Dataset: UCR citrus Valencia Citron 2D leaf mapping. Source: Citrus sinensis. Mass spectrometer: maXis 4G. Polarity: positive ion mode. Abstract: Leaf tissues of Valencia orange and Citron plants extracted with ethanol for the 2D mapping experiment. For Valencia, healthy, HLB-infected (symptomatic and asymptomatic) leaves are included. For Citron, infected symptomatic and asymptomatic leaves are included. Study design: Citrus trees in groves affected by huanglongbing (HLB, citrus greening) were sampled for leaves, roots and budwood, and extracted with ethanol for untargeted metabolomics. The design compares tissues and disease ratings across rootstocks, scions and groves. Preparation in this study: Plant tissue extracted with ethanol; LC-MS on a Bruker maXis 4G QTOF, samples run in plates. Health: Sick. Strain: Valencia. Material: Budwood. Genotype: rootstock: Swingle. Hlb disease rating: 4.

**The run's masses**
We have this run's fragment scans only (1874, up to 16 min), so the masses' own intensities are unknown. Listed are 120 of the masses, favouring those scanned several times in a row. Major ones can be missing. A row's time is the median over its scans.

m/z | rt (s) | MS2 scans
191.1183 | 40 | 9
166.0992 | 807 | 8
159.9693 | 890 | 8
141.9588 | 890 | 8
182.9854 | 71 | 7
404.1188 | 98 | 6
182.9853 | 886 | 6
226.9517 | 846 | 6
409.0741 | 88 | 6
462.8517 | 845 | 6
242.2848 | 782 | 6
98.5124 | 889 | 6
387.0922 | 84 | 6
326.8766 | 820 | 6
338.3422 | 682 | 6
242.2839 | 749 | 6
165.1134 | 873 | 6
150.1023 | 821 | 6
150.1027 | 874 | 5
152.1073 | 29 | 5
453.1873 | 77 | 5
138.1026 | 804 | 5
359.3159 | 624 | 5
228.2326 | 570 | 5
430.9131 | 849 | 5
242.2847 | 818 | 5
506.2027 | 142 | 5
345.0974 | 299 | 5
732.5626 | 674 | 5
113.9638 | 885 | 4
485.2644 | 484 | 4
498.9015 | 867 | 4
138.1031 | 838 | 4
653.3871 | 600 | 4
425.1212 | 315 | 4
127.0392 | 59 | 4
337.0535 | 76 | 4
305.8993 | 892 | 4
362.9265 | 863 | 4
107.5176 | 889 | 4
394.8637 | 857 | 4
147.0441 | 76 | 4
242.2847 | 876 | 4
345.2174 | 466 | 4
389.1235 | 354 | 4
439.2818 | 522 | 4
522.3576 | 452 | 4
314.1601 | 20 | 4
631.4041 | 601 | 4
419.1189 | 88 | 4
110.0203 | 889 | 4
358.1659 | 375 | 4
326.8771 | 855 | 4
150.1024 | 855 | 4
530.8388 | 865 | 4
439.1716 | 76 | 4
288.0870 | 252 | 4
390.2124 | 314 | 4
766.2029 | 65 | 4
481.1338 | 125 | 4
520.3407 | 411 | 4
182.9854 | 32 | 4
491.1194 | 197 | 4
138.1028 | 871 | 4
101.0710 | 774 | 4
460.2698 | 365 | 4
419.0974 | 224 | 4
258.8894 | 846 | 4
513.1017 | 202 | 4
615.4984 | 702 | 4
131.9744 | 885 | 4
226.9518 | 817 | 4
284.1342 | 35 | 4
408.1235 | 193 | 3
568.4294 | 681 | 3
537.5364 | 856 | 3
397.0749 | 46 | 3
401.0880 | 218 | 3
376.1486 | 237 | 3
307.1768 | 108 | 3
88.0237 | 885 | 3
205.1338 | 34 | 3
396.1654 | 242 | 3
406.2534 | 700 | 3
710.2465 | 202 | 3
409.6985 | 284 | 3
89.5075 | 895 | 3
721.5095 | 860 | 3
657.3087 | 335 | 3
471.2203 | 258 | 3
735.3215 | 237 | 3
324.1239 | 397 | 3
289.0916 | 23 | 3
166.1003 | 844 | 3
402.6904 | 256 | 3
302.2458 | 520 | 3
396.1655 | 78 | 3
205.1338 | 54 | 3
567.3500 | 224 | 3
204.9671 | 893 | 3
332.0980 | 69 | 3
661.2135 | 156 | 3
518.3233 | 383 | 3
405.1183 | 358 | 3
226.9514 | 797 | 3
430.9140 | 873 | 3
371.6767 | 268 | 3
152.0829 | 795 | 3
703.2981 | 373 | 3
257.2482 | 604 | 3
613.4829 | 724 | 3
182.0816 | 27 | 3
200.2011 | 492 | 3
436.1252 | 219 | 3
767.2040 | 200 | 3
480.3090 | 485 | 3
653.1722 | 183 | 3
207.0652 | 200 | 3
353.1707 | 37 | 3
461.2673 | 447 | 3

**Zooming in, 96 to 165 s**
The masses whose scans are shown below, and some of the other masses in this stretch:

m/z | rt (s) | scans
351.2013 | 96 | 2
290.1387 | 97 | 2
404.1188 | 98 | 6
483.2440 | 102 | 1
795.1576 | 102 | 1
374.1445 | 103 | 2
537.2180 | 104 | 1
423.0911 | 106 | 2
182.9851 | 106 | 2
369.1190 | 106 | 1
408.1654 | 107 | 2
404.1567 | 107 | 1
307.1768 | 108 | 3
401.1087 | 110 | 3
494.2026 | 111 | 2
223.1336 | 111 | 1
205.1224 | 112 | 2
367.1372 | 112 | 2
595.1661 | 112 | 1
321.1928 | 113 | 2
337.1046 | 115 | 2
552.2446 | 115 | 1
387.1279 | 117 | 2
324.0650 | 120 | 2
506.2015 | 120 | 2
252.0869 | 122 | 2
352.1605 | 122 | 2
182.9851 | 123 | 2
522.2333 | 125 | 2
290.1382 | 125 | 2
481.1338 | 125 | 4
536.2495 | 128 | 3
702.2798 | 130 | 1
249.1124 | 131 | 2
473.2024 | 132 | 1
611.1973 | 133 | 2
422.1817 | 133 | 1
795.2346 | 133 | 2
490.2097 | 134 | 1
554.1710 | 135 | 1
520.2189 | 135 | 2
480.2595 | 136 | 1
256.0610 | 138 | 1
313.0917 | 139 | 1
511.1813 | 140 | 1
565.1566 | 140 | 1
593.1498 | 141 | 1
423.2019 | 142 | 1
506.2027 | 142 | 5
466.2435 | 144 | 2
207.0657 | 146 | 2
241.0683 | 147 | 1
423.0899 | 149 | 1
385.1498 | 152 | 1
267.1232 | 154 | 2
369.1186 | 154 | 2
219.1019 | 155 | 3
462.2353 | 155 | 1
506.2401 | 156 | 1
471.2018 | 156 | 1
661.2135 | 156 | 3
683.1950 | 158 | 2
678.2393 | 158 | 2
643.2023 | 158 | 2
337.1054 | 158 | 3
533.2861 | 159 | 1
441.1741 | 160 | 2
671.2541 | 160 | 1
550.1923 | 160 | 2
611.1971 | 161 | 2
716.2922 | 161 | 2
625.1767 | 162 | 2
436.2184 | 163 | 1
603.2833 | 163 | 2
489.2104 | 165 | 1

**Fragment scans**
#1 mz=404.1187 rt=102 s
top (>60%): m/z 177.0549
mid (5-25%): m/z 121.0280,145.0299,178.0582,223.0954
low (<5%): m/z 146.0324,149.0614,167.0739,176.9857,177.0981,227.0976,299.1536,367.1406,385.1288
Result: Likely O-Feruloylgalactaric acid, COc1cc(C=CC(=O)OC(C(=O)O)C(O)C(O)C(O)C(=O)O)ccc1O or a close isomer (C16H18O11, [M+NH4]+). This ion alone may not settle the call.
Fragment ions: 177.0549 C10H9O3+; 121.0280 C7H5O2+

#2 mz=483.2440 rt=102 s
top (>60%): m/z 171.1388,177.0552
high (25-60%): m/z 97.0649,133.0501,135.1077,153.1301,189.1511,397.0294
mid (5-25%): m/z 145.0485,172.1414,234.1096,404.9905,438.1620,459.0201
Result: Fragments with one fitting formula: 171.1388 C10H19O2+, 97.0649 C6H9O+.

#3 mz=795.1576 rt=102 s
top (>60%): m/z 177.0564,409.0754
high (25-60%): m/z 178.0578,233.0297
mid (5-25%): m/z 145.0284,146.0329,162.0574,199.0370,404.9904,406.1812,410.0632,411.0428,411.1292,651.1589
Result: Elutes with scan 1, and the two masses fit one molecule, C16H18O11, as [M+NH4]+ there and [2M+Na]+ here. Likely O-Feruloylgalactaric acid, COc1cc(C=CC(=O)OC(C(=O)O)C(O)C(O)C(O)C(=O)O)ccc1O or a close isomer (C16H18O11, [2M+Na]+). This ion alone may not settle the call.
Fragment ions: 651.1589 C29H31O17+ (C3H5NaO5 lost); 411.1292 C19H23O10+; 404.9904 C11H10NaO15+; 233.0297 C8H9O8+; 199.0370 C10H8NaO3+; 145.0284 C9H5O2+

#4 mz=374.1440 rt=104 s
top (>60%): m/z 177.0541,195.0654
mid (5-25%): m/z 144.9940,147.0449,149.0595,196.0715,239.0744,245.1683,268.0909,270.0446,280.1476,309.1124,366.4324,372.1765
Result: Best ion formula, uncertain: C16H24NO9+.
Fragment ions: 195.0654 C10H11O4+ (C6H13NO5 lost); 177.0541 C10H9O3+ (C6H15NO6 lost); 149.0595 C9H9O2+; 147.0449 C9H7O2+

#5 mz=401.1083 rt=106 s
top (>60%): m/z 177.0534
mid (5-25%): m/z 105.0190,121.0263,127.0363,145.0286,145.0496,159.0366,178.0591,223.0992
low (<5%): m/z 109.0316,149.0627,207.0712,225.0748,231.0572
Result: Ion formula C17H21O11+; adduct and structure open. A better scan would help confirm this.

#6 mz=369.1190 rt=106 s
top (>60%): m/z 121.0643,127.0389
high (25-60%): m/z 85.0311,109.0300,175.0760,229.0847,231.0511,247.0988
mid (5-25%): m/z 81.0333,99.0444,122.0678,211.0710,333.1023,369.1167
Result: Best ion formula, uncertain: C17H21O9+.

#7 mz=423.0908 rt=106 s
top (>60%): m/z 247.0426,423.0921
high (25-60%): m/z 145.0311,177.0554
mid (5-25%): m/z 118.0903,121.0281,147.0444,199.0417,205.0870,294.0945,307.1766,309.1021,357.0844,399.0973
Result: Best ion formula, uncertain: C17H20NaO11+.

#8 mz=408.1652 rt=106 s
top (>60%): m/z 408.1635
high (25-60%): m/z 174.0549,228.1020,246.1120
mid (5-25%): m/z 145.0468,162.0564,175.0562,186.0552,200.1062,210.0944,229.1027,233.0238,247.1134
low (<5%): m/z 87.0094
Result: C20H26NO8+; most likely C20H25NO8 as [M+H]+. No structure assigned. A better scan would help confirm this.
Fragment ions: 408.1635 precursor; 246.1120 C14H16NO3+ (C6H10O5 lost); 228.1020 C14H14NO2+ (C6H12O6 lost); 186.0552 C11H8NO2+; 174.0549 C10H8NO2+

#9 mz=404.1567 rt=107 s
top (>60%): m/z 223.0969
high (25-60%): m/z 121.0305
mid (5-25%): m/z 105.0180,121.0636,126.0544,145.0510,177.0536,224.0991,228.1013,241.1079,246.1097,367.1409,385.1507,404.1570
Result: Fragments with one fitting formula: 145.0510 C7H5N4+, 105.0180 C3H5O4+.

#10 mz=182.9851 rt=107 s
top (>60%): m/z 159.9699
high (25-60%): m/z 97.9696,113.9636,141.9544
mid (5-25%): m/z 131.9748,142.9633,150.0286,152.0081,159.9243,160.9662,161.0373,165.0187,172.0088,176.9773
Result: Reads as inorganic or metal-containing ion.

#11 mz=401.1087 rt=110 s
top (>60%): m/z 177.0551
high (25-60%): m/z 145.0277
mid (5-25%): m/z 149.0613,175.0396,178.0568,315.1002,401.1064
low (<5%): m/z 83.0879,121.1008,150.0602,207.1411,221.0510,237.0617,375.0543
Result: C17H21O11+; most likely C17H20O11 as [M+H]+. No structure assigned. This ion alone may not settle the call.
Fragment ions: 401.1064 precursor; 177.0551 C10H9O3+; 175.0396 C10H7O3+; 145.0277 C9H5O2+

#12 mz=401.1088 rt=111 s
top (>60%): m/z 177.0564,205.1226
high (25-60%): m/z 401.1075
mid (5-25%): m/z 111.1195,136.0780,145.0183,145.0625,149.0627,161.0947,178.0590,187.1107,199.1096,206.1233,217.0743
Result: Best ion formula, uncertain: C17H21O11+. A better scan would help confirm this. Much of the strong signal is not assigned to this ion.

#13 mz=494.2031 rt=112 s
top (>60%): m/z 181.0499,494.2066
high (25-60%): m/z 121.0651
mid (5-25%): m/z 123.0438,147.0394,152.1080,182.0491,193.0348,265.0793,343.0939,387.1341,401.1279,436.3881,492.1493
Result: Fragments with one fitting formula: 152.1080 C9H14NO+, 121.0651 C8H9O+.

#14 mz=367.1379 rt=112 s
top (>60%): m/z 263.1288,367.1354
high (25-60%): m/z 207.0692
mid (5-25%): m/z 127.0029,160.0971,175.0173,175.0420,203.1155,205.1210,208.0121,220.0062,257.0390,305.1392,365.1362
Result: Best ion formula, uncertain: C16H24NaO8+. A better scan would help confirm this.

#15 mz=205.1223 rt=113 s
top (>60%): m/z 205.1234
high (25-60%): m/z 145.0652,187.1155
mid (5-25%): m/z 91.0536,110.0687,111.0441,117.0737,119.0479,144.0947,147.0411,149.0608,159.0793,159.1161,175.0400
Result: C13H17O2+; most likely C13H16O2 as [M+H]+. No structure assigned.

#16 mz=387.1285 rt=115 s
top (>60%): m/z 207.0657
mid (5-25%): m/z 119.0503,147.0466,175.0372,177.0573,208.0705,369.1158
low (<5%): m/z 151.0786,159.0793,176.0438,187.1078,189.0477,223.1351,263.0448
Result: C17H23O10+; most likely C17H22O10 as [M+H]+. No structure assigned. A better scan would help confirm this.
Fragment ions: 207.0657 C11H11O4+ (C6H12O6 lost)

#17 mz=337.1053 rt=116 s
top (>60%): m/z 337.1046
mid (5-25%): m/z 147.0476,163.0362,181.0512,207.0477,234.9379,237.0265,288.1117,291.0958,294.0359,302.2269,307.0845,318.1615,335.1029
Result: Best ion formula, uncertain: C18H18NaO5+. A better scan would help confirm this.

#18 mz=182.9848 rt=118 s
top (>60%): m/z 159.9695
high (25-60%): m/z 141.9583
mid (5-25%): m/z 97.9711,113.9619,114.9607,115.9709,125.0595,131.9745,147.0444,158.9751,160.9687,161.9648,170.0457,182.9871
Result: Reads as inorganic or metal-containing ion.

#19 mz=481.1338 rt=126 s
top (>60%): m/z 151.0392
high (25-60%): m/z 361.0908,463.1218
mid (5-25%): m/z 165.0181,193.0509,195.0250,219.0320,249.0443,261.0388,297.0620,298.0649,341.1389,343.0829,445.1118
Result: C22H25O12+; most likely C22H24O12 as [M+H]+. No structure assigned.
Fragment ions: 463.1218 C22H23O11+ (H2O lost); 445.1118 C22H21O10+ (2 H2O lost); 361.0908 C18H17O8+ (C4H8O4 lost); 343.0829 C18H15O7+ (C4H10O5 lost); 341.1389 C20H21O5+ (C2H4O7 lost); 297.0620 C13H13O8+ (C9H12O4 lost); 261.0388 C13H9O6+; 165.0181 C8H5O4+; 151.0392 C8H7O3+

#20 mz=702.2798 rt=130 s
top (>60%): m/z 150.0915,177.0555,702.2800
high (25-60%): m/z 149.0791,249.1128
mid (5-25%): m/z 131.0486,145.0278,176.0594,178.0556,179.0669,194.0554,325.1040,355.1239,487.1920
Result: Fragments with one fitting formula: 150.0915 C9H12NO+.

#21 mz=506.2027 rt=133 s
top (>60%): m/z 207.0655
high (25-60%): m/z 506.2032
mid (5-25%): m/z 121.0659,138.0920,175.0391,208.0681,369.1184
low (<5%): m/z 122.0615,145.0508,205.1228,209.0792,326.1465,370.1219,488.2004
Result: C25H32NO10+; most likely C25H31NO10 as [M+H]+. No structure assigned.
Fragment ions: 506.2032 precursor; 369.1184 C17H21O9+ (C8H11NO lost); 207.0655 C11H11O4+; 205.1228 C13H17O2+; 175.0391 C10H7O3+; 138.0920 C8H12NO+; 121.0659 C8H9O+
Candidates for C25H31NO10 [M+H]+, with the chance of each: 0.19 COc1cc(C=CC(=O)OCC2OC(Oc3ccc(CCN)cc3)C(O)C(O)C2O)cc(OC)c1O (in silico); 0.81 other

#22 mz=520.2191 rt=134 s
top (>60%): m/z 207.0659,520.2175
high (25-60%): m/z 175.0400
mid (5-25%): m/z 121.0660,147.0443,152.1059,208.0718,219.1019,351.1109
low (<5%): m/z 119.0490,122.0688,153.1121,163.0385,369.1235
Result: Ion formula C26H34NO10+; adduct and structure open. Likely class: Cinnamic acids and derivatives.
Fragment ions: 520.2175 precursor; 219.1019 C13H15O3+; 207.0659 C11H11O4+; 175.0400 C10H7O3+; 163.0385 C9H7O3+; 147.0443 C9H7O2+; 119.0490 C8H7O+

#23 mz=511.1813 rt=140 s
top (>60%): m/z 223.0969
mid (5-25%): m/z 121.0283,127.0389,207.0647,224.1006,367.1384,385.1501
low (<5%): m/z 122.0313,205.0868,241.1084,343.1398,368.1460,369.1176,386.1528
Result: Best ion formula, uncertain: C24H31O12+.
Fragment ions: 385.1501 C18H25O9+ (C6H6O3 lost); 367.1384 C18H23O8+ (C6H8O4 lost); 223.0969 C12H15O4+; 207.0647 C11H11O4+; 127.0389 C6H7O3+; 121.0283 C7H5O2+

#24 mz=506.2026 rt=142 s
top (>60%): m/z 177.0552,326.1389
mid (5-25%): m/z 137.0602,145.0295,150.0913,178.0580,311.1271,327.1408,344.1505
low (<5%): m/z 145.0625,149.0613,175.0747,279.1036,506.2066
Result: C25H32NO10+; most likely C25H31NO10 as [M+H]+. No structure assigned. Likely class: Fatty Acyls.
Fragment ions: 506.2066 precursor; 344.1505 C19H22NO5+ (C6H10O5 lost); 326.1389 C19H20NO4+ (C6H12O6 lost); 311.1271 C19H19O4+ (C6H13NO6 lost); 177.0552 C10H9O3+; 150.0913 C9H12NO+; 145.0295 C9H5O2+; 137.0602 C8H9O2+

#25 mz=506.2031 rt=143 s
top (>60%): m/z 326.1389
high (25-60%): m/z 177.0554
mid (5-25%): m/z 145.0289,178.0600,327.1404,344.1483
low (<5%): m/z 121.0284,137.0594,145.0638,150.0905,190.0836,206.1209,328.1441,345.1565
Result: C25H32NO10+; most likely C25H31NO10 as [M+H]+. No structure assigned. Likely class: Fatty Acyls.
Fragment ions: 344.1483 C19H22NO5+ (C6H10O5 lost); 326.1389 C19H20NO4+ (C6H12O6 lost); 177.0554 C10H9O3+; 145.0289 C9H5O2+

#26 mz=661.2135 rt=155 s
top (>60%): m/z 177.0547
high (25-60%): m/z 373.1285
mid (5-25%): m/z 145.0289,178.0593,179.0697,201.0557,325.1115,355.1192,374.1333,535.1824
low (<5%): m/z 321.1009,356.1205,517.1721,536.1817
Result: Ion formula C32H37O15+; adduct and structure open.
Fragment ions: 535.1824 C26H31O12+ (C6H6O3 lost); 517.1721 C26H29O11+ (C6H8O4 lost); 373.1285 C20H21O7+; 355.1192 C20H19O6+; 201.0557 C12H9O3+; 179.0697 C10H11O3+; 177.0547 C10H9O3+; 145.0289 C9H5O2+

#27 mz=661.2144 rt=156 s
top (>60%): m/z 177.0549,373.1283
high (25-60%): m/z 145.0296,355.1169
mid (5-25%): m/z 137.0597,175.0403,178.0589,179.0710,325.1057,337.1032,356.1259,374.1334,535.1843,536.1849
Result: Ion formula C32H37O15+; adduct and structure open.
Fragment ions: 535.1843 C26H31O12+ (C6H6O3 lost); 373.1283 C20H21O7+; 355.1169 C20H19O6+; 179.0710 C10H11O3+; 177.0549 C10H9O3+; 137.0597 C8H9O2+

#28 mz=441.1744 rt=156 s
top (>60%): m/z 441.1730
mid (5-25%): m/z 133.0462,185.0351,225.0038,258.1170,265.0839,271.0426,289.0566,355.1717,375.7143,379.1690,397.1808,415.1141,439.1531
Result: Best ion formula, uncertain: C19H30NaO10+. A better scan would help confirm this.

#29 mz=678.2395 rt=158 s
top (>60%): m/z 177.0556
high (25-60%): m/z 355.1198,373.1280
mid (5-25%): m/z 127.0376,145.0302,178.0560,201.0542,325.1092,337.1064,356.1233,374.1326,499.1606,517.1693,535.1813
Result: Ion formula C32H40NO15+; adduct and structure open.
Fragment ions: 535.1813 C26H31O12+ (C6H9NO3 lost); 517.1693 C26H29O11+ (C6H11NO4 lost); 499.1606 C26H27O10+ (C6H13NO5 lost); 373.1280 C20H21O7+; 355.1198 C23H17NO3+•; 337.1064 C20H17O5+; 325.1092 C22H15NO2+•; 201.0542 C12H9O3+; 177.0556 C10H9O3+

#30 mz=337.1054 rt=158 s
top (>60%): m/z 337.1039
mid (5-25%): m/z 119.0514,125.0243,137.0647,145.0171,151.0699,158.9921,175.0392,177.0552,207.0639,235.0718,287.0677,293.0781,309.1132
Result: Best ion formula, uncertain: C18H18NaO5+. A better scan would help confirm this.

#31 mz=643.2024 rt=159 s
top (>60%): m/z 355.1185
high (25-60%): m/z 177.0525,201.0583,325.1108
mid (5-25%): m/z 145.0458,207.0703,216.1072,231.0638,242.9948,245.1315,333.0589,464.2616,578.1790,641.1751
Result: Ion formula C32H35O14+; adduct and structure open. This ion alone may not settle the call.

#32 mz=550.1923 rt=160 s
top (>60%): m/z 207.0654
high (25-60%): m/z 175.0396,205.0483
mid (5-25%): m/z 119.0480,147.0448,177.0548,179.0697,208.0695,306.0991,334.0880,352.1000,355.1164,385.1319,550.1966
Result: C26H32NO12+; most likely C26H31NO12 as [M+H]+. No structure assigned.
Fragment ions: 550.1966 precursor; 385.1319 C24H19NO4+•; 355.1164 C20H19O6+ (C6H13NO6 lost); 352.1000 C13H20O11+•; 306.0991 C15H16NO6+; 207.0654 C11H11O4+; 179.0697 C10H11O3+; 177.0548 C10H9O3+; 175.0396 C10H7O3+; 147.0448 C9H7O2+
Candidates for C26H31NO12 [M+H]+, with the chance of each: 0.15 COc1cc(C(O)C(CO)Oc2c(OC)cc(C=CC(=O)NC(CCC(=O)O)C(=O)O)cc2OC)ccc1O (in silico); 0.85 other

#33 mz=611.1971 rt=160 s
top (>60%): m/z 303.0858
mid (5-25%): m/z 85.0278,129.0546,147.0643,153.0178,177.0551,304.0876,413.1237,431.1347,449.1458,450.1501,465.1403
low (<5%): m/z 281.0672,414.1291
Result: [M+H]+ of C28H34O15. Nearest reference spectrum Hesperidin, COc1ccc(C2CC(=O)c3c(O)cc(OC4OC(COC5OC(C)C(O)C(O)C5O)C(O)C(O)C4O)cc3O2)cc1O; the fit is partial, so an isomer is as likely. The spectrum does not separate it from Neohesperidin (COc1ccc(C2CC(=O)c3c(O)cc(OC4OC(CO)C(O)C(O)C4OC4OC(C)C(O)C(O)C4O)cc3O2)cc1O). Class: Phenylpropanoids and polyketides / Flavonoids.
Fragment ions: 465.1403 C22H25O11+ (C6H10O4 lost); 449.1458 C22H25O10+ (C6H10O5 lost); 431.1347 C22H23O9+ (C6H12O6 lost); 413.1237 C22H21O8+ (C6H14O7 lost); 303.0858 C16H15O6+; 177.0551 C10H9O3+; 153.0178 C7H5O4+; 129.0546 C6H9O3+; 85.0278 C4H5O2+

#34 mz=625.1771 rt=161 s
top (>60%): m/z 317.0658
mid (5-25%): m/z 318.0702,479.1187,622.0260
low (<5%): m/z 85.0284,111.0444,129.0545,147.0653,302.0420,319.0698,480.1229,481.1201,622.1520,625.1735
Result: [M+H]+, C28H32O16, COc1cc(-c2oc3cc(O)cc(O)c3c(=O)c2OC2OC(COC3OC(C)C(O)C(O)C3O)C(O)C(O)C2O)ccc1O, isorhamnetin-3-O-rutinoside [level 2] Ambiguous: Isorhamnetin 3-O-neohesperidoside (COc1cc(-c2oc3cc(O)cc(O)c3c(=O)c2OC2OC(CO)C(O)C(O)C2OC2OC(C)C(O)C(O)C2O)ccc1O) fits too. Class: Phenylpropanoids and polyketides / Flavonoids.
Fragment ions: 625.1735 precursor; 481.1201 C18H25O15+ (C10H8O lost); 479.1187 C22H23O12+ (C6H10O4 lost); 317.0658 C16H13O7+; 147.0653 C6H11O4+; 129.0545 C6H9O3+; 85.0284 C4H5O2+

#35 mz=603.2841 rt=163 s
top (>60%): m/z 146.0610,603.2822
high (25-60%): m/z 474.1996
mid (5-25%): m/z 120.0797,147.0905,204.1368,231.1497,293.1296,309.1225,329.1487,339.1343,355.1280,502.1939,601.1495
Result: C33H39N4O7+; most likely C33H38N4O7 as [M+H]+. No structure assigned.
Fragment ions: 603.2822 precursor; 355.1280 C19H19N2O5+; 339.1343 C19H19N2O4+; 329.1487 C18H21N2O4+; 309.1225 C18H17N2O3+; 293.1296 C18H17N2O2+; 231.1497 C14H19N2O+; 146.0610 C9H8NO+

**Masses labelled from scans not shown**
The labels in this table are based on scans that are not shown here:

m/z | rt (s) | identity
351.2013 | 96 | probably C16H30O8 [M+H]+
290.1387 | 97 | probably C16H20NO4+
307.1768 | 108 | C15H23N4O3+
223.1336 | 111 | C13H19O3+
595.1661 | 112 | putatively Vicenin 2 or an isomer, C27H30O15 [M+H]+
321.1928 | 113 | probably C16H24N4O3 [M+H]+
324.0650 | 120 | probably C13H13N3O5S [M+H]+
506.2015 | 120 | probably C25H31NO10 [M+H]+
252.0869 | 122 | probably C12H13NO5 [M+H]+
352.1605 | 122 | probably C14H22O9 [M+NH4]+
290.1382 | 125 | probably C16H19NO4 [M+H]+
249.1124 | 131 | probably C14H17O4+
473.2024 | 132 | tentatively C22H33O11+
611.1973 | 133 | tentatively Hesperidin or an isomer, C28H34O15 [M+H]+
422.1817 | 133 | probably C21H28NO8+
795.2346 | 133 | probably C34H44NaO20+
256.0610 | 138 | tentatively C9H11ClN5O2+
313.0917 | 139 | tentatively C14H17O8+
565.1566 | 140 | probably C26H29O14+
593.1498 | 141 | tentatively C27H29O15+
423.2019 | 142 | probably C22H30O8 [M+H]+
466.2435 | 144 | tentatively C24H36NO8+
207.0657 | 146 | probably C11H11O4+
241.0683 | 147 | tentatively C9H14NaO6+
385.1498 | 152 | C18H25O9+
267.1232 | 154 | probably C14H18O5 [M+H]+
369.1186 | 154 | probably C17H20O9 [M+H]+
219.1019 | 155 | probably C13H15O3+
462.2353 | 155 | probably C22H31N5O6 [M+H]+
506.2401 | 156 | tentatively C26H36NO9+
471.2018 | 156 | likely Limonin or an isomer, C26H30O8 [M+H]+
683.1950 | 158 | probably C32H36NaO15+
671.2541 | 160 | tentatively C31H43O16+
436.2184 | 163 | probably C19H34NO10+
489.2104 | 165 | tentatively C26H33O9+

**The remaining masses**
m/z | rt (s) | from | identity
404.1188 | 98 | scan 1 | likely O-Feruloylgalactaric acid or an isomer, C16H18O11 [M+NH4]+
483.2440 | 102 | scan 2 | no label
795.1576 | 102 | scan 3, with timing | probably [2M+Na]+ of the molecule that gives 404.1188 (likely O-Feruloylgalactaric acid or an isomer)
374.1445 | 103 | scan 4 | tentatively C16H24NO9+
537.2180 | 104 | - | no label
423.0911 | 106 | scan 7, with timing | probably [M+Na]+ of the molecule that gives 401.1087 (C17H20O11)
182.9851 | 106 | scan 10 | probably an inorganic or metal-containing ion
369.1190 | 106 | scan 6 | tentatively C17H21O9+
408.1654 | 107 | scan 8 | probably C20H25NO8 [M+H]+
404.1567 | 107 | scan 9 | no label
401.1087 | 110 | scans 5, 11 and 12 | probably C17H20O11 [M+H]+
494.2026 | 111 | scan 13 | no label
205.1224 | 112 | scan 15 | probably C13H16O2 [M+H]+
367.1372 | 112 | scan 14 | tentatively C16H24NaO8+
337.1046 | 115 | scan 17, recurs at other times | tentatively C18H18NaO5+ (perhaps background, or a peak's tail)
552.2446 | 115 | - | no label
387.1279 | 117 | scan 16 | probably C17H22O10 [M+H]+
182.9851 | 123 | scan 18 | probably an inorganic or metal-containing ion
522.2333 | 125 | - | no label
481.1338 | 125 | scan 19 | probably C22H24O12 [M+H]+
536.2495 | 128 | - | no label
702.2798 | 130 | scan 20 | no label
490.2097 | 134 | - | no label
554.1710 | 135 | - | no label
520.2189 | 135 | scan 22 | C26H34NO10+
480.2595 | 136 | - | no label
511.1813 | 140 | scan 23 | tentatively C24H31O12+
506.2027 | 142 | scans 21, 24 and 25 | probably C25H31NO10 [M+H]+
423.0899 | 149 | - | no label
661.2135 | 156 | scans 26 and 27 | C32H37O15+
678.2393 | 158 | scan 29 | C32H40NO15+
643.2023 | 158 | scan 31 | probably C32H35O14+
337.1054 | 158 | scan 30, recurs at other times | tentatively C18H18NaO5+ (perhaps background, or a peak's tail)
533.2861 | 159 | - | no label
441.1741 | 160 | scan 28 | tentatively C19H30NaO10+
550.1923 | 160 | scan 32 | probably C26H31NO12 [M+H]+
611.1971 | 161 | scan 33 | tentatively Hesperidin or an isomer, C28H34O15 [M+H]+
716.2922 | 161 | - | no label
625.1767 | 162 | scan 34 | putatively isorhamnetin-3-O-rutinoside or an isomer, C28H32O16 [M+H]+
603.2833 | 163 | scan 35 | probably C33H38N4O7 [M+H]+

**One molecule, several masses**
- At 98 s, 2 masses probably come from one molecule, likely O-Feruloylgalactaric acid or an isomer (C16H18O11): 404.1188 [M+NH4]+ and 795.1576 [2M+Na]+.
- At 110 s, 2 masses probably come from one molecule, C17H20O11: 401.1087 [M+H]+ and 423.0911 [M+Na]+.